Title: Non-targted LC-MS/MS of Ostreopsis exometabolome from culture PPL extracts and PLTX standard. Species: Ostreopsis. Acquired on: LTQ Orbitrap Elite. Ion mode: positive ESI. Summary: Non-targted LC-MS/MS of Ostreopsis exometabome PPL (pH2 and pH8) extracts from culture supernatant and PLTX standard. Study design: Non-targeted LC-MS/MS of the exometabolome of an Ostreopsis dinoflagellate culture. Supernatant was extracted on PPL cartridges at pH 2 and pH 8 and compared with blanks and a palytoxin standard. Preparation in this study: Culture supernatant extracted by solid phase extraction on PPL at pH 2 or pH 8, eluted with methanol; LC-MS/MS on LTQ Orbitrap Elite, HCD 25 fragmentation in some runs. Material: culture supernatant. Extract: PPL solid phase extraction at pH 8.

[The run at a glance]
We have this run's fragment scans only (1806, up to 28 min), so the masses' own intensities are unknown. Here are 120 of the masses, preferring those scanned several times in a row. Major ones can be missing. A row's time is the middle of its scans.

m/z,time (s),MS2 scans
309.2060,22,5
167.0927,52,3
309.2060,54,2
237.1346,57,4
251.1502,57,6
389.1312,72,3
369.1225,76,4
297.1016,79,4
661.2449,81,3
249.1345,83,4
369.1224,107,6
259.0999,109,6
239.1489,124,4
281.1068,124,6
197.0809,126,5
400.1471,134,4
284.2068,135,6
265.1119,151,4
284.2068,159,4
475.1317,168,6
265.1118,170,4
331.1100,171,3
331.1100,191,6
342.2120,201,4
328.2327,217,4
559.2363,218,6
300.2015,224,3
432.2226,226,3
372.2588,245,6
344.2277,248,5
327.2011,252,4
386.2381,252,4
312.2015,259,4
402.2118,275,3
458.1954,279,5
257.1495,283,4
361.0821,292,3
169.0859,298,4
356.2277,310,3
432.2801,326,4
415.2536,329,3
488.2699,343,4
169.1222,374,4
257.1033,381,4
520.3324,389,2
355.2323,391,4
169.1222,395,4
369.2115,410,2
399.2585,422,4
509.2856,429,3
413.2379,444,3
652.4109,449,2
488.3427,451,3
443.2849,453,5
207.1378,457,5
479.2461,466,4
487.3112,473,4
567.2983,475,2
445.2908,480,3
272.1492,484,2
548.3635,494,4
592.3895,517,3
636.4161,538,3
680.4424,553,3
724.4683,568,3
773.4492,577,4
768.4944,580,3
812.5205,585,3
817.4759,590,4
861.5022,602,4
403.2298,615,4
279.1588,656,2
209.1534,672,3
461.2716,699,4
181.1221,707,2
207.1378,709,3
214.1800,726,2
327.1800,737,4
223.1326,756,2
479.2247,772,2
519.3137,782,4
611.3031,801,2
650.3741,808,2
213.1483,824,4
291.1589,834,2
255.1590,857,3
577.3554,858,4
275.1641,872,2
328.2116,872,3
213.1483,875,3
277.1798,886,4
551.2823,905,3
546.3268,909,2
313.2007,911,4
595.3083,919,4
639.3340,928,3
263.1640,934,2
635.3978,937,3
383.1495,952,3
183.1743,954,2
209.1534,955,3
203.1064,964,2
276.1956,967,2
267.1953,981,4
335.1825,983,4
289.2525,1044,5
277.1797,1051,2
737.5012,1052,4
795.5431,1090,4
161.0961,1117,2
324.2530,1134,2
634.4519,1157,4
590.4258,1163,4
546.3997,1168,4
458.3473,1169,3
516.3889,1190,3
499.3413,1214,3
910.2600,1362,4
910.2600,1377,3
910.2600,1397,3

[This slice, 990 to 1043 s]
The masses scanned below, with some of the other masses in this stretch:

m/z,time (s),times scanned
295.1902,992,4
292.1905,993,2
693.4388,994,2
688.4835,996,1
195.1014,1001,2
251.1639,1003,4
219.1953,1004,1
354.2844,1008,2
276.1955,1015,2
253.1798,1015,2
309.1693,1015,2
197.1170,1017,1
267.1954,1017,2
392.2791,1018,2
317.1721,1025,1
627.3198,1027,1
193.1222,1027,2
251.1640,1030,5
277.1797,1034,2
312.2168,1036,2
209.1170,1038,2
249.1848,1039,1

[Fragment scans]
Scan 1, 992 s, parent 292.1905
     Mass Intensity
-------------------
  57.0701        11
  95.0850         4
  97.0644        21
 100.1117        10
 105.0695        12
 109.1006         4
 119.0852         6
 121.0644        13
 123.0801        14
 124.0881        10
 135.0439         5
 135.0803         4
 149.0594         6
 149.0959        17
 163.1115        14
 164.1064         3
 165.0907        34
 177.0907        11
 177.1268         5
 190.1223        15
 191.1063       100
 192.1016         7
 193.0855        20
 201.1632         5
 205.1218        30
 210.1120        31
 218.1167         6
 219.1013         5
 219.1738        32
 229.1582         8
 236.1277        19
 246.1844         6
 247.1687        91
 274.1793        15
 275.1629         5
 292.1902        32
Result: Ion formula C17H26NO3+; adduct and structure open. Confidence 1.00.
Annotated peaks: 292.1902: C17H26NO3+ (precursor) | 275.1629: C17H23O3+ | 274.1793: C17H24NO2+ | 247.1687: C16H23O2+ | 246.1844: C16H24NO+ | 236.1277: C13H18NO3+ | 229.1582: C16H21O+ | 219.1738: C15H23O+ | 219.1013: C13H15O3+ | 218.1167: C13H16NO2+ | 210.1120: C11H16NO3+ | 205.1218: C13H17O2+ | 201.1632: C15H21+ | 193.0855: C11H13O3+ | 192.1016: C11H14NO2+ | 191.1063: C12H15O2+ | 190.1223: C12H16NO+ | 177.1268: C12H17O+ | 177.0907: C11H13O2+ | 165.0907: C10H13O2+ | 163.1115: C11H15O+ | 149.0959: C10H13O+ | 149.0594: C9H9O2+ | 135.0803: C9H11O+ | 135.0439: C8H7O2+ | 123.0801: C8H11O+ | 121.0644: C8H9O+ | 119.0852: C9H11+ | 109.1006: C8H13+ | 105.0695: C8H9+ | 100.1117: C6H14N+ | 97.0644: C6H9O+ | 95.0850: C7H11+ | 57.0701: C4H9+

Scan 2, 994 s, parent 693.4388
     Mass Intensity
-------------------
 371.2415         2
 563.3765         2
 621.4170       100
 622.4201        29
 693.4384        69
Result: Tentative composition C33H66NaO13+. Confidence 0.62.
Structure candidates for C33H66O13 [M+Na]+, most likely first: CC(O)COC(C)COC(C)COC(C)COC(C)COC(C)COC(C)COC(C)COC(C)COC(C)COCCC(=O)O, p=0.49 | something else, p=0.51
Annotated peaks: 693.4384: C33H66NaO13+ (precursor) | 621.4170: C30H62NaO11+

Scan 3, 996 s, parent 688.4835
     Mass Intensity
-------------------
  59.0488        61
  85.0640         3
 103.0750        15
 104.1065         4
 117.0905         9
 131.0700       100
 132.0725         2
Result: Likely formula C33H66O13 ([M+NH4]+, ion C33H70NO13+). Confidence 0.95. Likely class: Organooxygen compounds.
Structure candidates for C33H66O13 [M+NH4]+, most likely first: CC(O)COC(C)COC(C)COC(C)COC(C)COC(C)COC(C)COC(C)COC(C)COC(C)COC(C)C(=O)O (in silico), p=0.10 | CC(O)COC(C)COC(C)COC(C)COC(C)COC(C)COC(C)COC(C)COC(C)COC(C)COCCC(=O)O, p=0.08 | something else, p=0.82
Annotated peaks: 131.0700: C6H11O3+ | 117.0905: C6H13O2+ | 103.0750: C5H11O2+ | 59.0488: C3H7O+

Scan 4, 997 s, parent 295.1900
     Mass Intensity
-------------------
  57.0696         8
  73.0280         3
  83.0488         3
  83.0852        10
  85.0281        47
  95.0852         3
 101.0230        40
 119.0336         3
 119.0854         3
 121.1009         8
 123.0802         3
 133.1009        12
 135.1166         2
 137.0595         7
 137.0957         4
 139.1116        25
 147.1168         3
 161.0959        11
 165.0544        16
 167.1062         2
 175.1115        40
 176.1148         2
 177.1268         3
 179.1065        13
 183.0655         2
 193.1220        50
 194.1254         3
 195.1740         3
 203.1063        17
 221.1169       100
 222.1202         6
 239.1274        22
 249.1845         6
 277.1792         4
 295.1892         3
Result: Likely formula C17H26O4 ([M+H]+, ion C17H27O4+). Confidence 0.87.
Annotated peaks: 295.1892: C17H27O4+ (precursor) | 277.1792: C17H25O3+ | 249.1845: C16H25O2+ | 239.1274: C13H19O4+ | 221.1169: C13H17O3+ | 193.1220: C12H17O2+ | 179.1065: C11H15O2+ | 175.1115: C12H15O+ | 165.0544: C9H9O3+ | 161.0959: C11H13O+ | 139.1116: C9H15O+ | 137.0595: C8H9O2+ | 133.1009: C10H13+ | 121.1009: C9H13+ | 101.0230: C4H5O3+ | 85.0281: C4H5O2+ | 83.0852: C6H11+ | 57.0696: C4H9+

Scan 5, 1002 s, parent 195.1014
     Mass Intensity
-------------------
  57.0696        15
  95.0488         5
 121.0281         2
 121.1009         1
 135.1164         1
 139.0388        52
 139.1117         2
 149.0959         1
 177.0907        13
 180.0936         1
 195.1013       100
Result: Ion formula C11H15O3+; adduct and structure open. Confidence 1.00. Likely class: Benzene and substituted derivatives.
Annotated peaks: 195.1013: C11H15O3+ (precursor) | 177.0907: C11H13O2+ | 139.0388: C7H7O3+ | 121.0281: C7H5O2+ | 95.0488: C6H7O+ | 57.0696: C4H9+

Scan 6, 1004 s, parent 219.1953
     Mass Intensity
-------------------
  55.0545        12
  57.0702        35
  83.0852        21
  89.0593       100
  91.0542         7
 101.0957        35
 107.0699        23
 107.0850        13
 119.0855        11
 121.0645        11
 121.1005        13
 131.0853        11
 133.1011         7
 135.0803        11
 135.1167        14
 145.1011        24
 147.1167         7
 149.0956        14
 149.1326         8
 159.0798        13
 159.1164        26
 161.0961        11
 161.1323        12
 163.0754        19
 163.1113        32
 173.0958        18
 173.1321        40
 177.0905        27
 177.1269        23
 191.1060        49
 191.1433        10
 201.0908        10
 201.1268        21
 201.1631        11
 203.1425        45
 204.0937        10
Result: Ion formula C12H27O3+; adduct and structure open.

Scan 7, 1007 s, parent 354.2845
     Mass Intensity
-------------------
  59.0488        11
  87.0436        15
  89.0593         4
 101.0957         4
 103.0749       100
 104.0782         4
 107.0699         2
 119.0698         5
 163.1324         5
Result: Likely formula C17H36O6 ([M+NH4]+, ion C17H40NO6+). Confidence 0.94. Likely class: Organooxygen compounds.
Structure candidates for C17H36O6 [M+NH4]+, most likely first: CCCCOCCOCCOCOCCOCCOCCCC, p=0.42 | something else, p=0.58
Annotated peaks: 163.1324: C8H19O3+ | 119.0698: C5H11O3+ | 103.0749: C5H11O2+ | 101.0957: C6H13O+ | 87.0436: C4H7O2+ | 59.0488: C3H7O+

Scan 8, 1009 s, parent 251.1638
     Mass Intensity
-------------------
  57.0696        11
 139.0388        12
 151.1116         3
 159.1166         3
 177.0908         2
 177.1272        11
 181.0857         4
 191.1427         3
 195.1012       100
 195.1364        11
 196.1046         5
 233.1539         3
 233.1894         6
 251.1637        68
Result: Likely formula C15H22O3 ([M+H]+, ion C15H23O3+). Confidence 0.97.
Structure candidates for C15H22O3 [M+H]+, most likely first: 3,5-Di-Tert-Butyl-4-Hydroxybenzoic Acid, CC(C)(C)c1cc(C(=O)O)cc(C(C)(C)C)c1O, p=0.19 | something else, p=0.81
Annotated peaks: 251.1637: C15H23O3+ (precursor) | 195.1012: C11H15O3+ | 177.1272: C12H17O+ | 139.0388: C7H7O3+ | 57.0696: C4H9+

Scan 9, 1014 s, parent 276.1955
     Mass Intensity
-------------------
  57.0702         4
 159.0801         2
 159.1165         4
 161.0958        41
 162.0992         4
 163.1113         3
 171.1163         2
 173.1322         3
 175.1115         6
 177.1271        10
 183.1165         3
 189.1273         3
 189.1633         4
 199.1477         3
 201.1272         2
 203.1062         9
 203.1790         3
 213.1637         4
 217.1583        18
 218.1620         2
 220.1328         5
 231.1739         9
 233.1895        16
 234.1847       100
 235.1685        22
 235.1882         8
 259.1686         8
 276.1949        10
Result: Ion formula C17H26NO2+; adduct and structure open. Confidence 0.93.
Annotated peaks: 276.1949: C17H26NO2+ (precursor) | 259.1686: C17H23O2+ | 235.1685: C15H23O2+ | 234.1847: C15H24NO+ | 233.1895: C16H25O+ | 231.1739: C16H23O+ | 220.1328: C13H18NO2+ | 217.1583: C15H21O+ | 213.1637: C16H21+ | 203.1062: C13H15O2+ | 189.1633: C14H21+ | 177.1271: C12H17O+ | 175.1115: C12H15O+ | 161.0958: C11H13O+

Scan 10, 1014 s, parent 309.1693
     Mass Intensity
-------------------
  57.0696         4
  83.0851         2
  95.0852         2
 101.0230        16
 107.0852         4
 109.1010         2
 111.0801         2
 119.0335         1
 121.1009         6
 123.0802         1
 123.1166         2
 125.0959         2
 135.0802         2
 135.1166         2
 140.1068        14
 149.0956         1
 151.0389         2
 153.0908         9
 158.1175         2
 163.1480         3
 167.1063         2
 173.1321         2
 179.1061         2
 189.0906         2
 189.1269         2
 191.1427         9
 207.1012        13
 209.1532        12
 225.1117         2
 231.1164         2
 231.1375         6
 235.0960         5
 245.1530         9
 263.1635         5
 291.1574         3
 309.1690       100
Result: Likely formula C17H24O5 ([M+H]+, ion C17H25O5+). Confidence 0.80.
Annotated peaks: 309.1690: C17H25O5+ (precursor) | 263.1635: C16H23O3+ | 245.1530: C16H21O2+ | 235.0960: C13H15O4+ | 231.1375: C15H19O2+ | 225.1117: C12H17O4+ | 209.1532: C13H21O2+ | 207.1012: C12H15O3+ | 191.1427: C13H19O+ | 189.1269: C13H17O+ | 189.0906: C12H13O2+ | 179.1061: C11H15O2+ | 173.1321: C13H17+ | 167.1063: C10H15O2+ | 163.1480: C12H19+ | 153.0908: C9H13O2+ | 151.0389: C8H7O3+ | 149.0956: C10H13O+ | 135.1166: C10H15+ | 135.0802: C9H11O+ | 125.0959: C8H13O+ | 123.1166: C9H15+ | 123.0802: C8H11O+ | 121.1009: C9H13+ | 119.0335: C4H7O4+ | 111.0801: C7H11O+ | 109.1010: C8H13+ | 107.0852: C8H11+ | 101.0230: C4H5O3+ | 95.0852: C7H11+ | 83.0851: C6H11+ | 57.0696: C4H9+

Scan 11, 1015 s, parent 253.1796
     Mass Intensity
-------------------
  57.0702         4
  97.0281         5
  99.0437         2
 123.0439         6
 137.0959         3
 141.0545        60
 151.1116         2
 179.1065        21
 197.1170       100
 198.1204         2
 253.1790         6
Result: Likely formula C15H24O3 ([M+H]+, ion C15H25O3+). Confidence 0.95.
Structure candidates for C15H24O3 [M+H]+, most likely first: 5,7-ditert-butyl-8-oxabicyclo[3.2.1]octane-3,6-dione, CC(C)(C)C1C(=O)C2(C(C)(C)C)CC(=O)CC1O2, p=0.09 | CC(C)(C)CC(=O)C=CC=CC(=O)OC(C)(C)C (in silico), p=0.04 | something else, p=0.87
Annotated peaks: 253.1790: C15H25O3+ (precursor) | 197.1170: C11H17O3+ | 179.1065: C11H15O2+ | 141.0545: C7H9O3+ | 123.0439: C7H7O2+ | 97.0281: C5H5O2+

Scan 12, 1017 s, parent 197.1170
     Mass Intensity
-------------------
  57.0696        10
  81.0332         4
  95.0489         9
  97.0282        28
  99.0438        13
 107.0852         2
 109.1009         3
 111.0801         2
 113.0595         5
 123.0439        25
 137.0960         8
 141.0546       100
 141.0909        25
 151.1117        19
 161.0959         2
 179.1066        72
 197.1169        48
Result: Ion formula C11H17O3+; adduct and structure open. Confidence 1.00.
Annotated peaks: 197.1169: C11H17O3+ (precursor) | 179.1066: C11H15O2+ | 151.1117: C10H15O+ | 141.0909: C8H13O2+ | 141.0546: C7H9O3+ | 137.0960: C9H13O+ | 123.0439: C7H7O2+ | 113.0595: C6H9O2+ | 99.0438: C5H7O2+ | 97.0282: C5H5O2+ | 95.0489: C6H7O+ | 81.0332: C5H5O+ | 57.0696: C4H9+

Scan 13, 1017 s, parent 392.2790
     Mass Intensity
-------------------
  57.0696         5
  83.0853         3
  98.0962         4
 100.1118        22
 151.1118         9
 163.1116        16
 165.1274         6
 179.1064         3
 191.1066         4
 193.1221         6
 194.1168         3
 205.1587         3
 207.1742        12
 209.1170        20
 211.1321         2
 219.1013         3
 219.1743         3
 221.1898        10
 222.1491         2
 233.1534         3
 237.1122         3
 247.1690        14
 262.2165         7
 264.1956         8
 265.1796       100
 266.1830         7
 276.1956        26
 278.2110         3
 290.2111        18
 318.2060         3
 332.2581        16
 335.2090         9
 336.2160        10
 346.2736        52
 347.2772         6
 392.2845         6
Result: Likely formula C23H37NO4 ([M+H]+, ion C23H38NO4+). Confidence 0.95.
Annotated peaks: 346.2736: C22H36NO2+ | 336.2160: C19H30NO4+ | 332.2581: C21H34NO2+ | 290.2111: C18H28NO2+ | 276.1956: C17H26NO2+ | 265.1796: C16H25O3+ | 264.1956: C16H26NO2+ | 262.2165: C17H28NO+ | 247.1690: C16H23O2+ | 221.1898: C15H25O+ | 209.1170: C12H17O3+ | 207.1742: C14H23O+ | 193.1221: C12H17O2+ | 191.1066: C12H15O2+ | 165.1274: C11H17O+ | 163.1116: C11H15O+ | 151.1118: C10H15O+ | 100.1118: C6H14N+ | 98.0962: C6H12N+ | 57.0696: C4H9+

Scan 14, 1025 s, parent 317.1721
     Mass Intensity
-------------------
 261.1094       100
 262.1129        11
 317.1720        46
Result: Tentative composition C17H26NaO4+. Confidence 0.83.
Annotated peaks: 317.1720: C17H26NaO4+ (precursor) | 261.1094: C13H18NaO4+

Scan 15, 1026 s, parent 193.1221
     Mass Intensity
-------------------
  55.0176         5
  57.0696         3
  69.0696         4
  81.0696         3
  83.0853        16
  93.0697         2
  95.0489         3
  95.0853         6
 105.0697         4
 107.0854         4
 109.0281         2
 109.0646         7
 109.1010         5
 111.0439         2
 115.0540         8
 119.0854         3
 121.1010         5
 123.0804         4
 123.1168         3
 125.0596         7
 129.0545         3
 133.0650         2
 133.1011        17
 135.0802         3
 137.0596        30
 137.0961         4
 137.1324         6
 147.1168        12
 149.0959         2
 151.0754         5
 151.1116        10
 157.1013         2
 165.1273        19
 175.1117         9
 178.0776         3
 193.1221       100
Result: Ion formula C12H17O2+; adduct and structure open. Confidence 1.00.
Annotated peaks: 193.1221: C12H17O2+ (precursor) | 175.1117: C12H15O+ | 165.1273: C11H17O+ | 157.1013: C12H13+ | 151.1116: C10H15O+ | 151.0754: C9H11O2+ | 149.0959: C10H13O+ | 147.1168: C11H15+ | 137.1324: C10H17+ | 137.0961: C9H13O+ | 137.0596: C8H9O2+ | 135.0802: C9H11O+ | 133.1011: C10H13+ | 133.0650: C9H9O+ | 125.0596: C7H9O2+ | 123.1168: C9H15+ | 123.0804: C8H11O+ | 121.1010: C9H13+ | 119.0854: C9H11+ | 115.0540: C9H7+ | 111.0439: C6H7O2+ | 109.1010: C8H13+ | 109.0646: C7H9O+ | 109.0281: C6H5O2+ | 107.0854: C8H11+ | 105.0697: C8H9+ | 95.0853: C7H11+ | 95.0489: C6H7O+ | 93.0697: C7H9+ | 83.0853: C6H11+ | 81.0696: C6H9+ | 69.0696: C5H9+ | 57.0696: C4H9+ | 55.0176: C3H3O+

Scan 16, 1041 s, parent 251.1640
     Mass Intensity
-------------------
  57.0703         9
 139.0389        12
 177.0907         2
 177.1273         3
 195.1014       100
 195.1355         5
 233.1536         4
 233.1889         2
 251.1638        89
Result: Tentatively 3,5-Di-Tert-Butyl-4-Hydroxybenzoic Acid, CC(C)(C)c1cc(C(=O)O)cc(C(C)(C)C)c1O or a related isomer (C15H22O3, [M+H]+). Confidence 0.57. Likely class: Benzene and substituted derivatives.
Structure candidates for C15H22O3 [M+H]+, most likely first: 3,5-Di-Tert-Butyl-4-Hydroxybenzoic Acid, CC(C)(C)c1cc(C(=O)O)cc(C(C)(C)C)c1O, p=0.28 | something else, p=0.72
Annotated peaks: 251.1638: C15H23O3+ (precursor) | 233.1536: C15H21O2+ | 195.1014: C11H15O3+ | 139.0389: C7H7O3+ | 57.0703: C4H9+

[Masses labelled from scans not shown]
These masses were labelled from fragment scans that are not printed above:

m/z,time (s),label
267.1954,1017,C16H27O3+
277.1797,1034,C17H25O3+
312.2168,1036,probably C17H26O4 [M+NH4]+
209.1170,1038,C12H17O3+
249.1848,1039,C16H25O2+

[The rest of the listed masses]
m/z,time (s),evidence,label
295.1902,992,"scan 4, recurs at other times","probably C17H26O4 [M+H]+ (perhaps background, or a peak's tail)"
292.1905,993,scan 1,C17H26NO3+
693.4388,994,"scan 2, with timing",probably [M+Na]+ of the molecule that gives 688.4835 (C33H66O13)
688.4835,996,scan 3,probably C33H66O13 [M+NH4]+
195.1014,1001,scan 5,C11H15O3+
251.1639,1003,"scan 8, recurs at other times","probably C15H22O3 [M+H]+ (perhaps background, or a peak's tail)"
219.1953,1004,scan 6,probably C12H27O3+
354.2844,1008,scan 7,probably C17H36O6 [M+NH4]+
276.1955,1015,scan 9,C17H26NO2+
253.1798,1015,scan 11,probably C15H24O3 [M+H]+
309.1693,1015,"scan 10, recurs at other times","probably C17H24O5 [M+H]+ (perhaps background, or a peak's tail)"
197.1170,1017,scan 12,C11H17O3+
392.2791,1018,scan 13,probably C23H37NO4 [M+H]+
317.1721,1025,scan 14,tentatively C17H26NaO4+
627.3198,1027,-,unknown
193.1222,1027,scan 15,C12H17O2+
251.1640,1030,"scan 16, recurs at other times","tentatively 3,5-Di-Tert-Butyl-4-Hydroxybenzoic Acid or an isomer, C15H22O3 [M+H]+, usually a lab contaminant (perhaps background, or a peak's tail)"

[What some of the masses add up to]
- At 996 s, 2 masses probably come from one molecule, C33H66O13: 688.4835 [M+NH4]+ and 693.4388 [M+Na]+.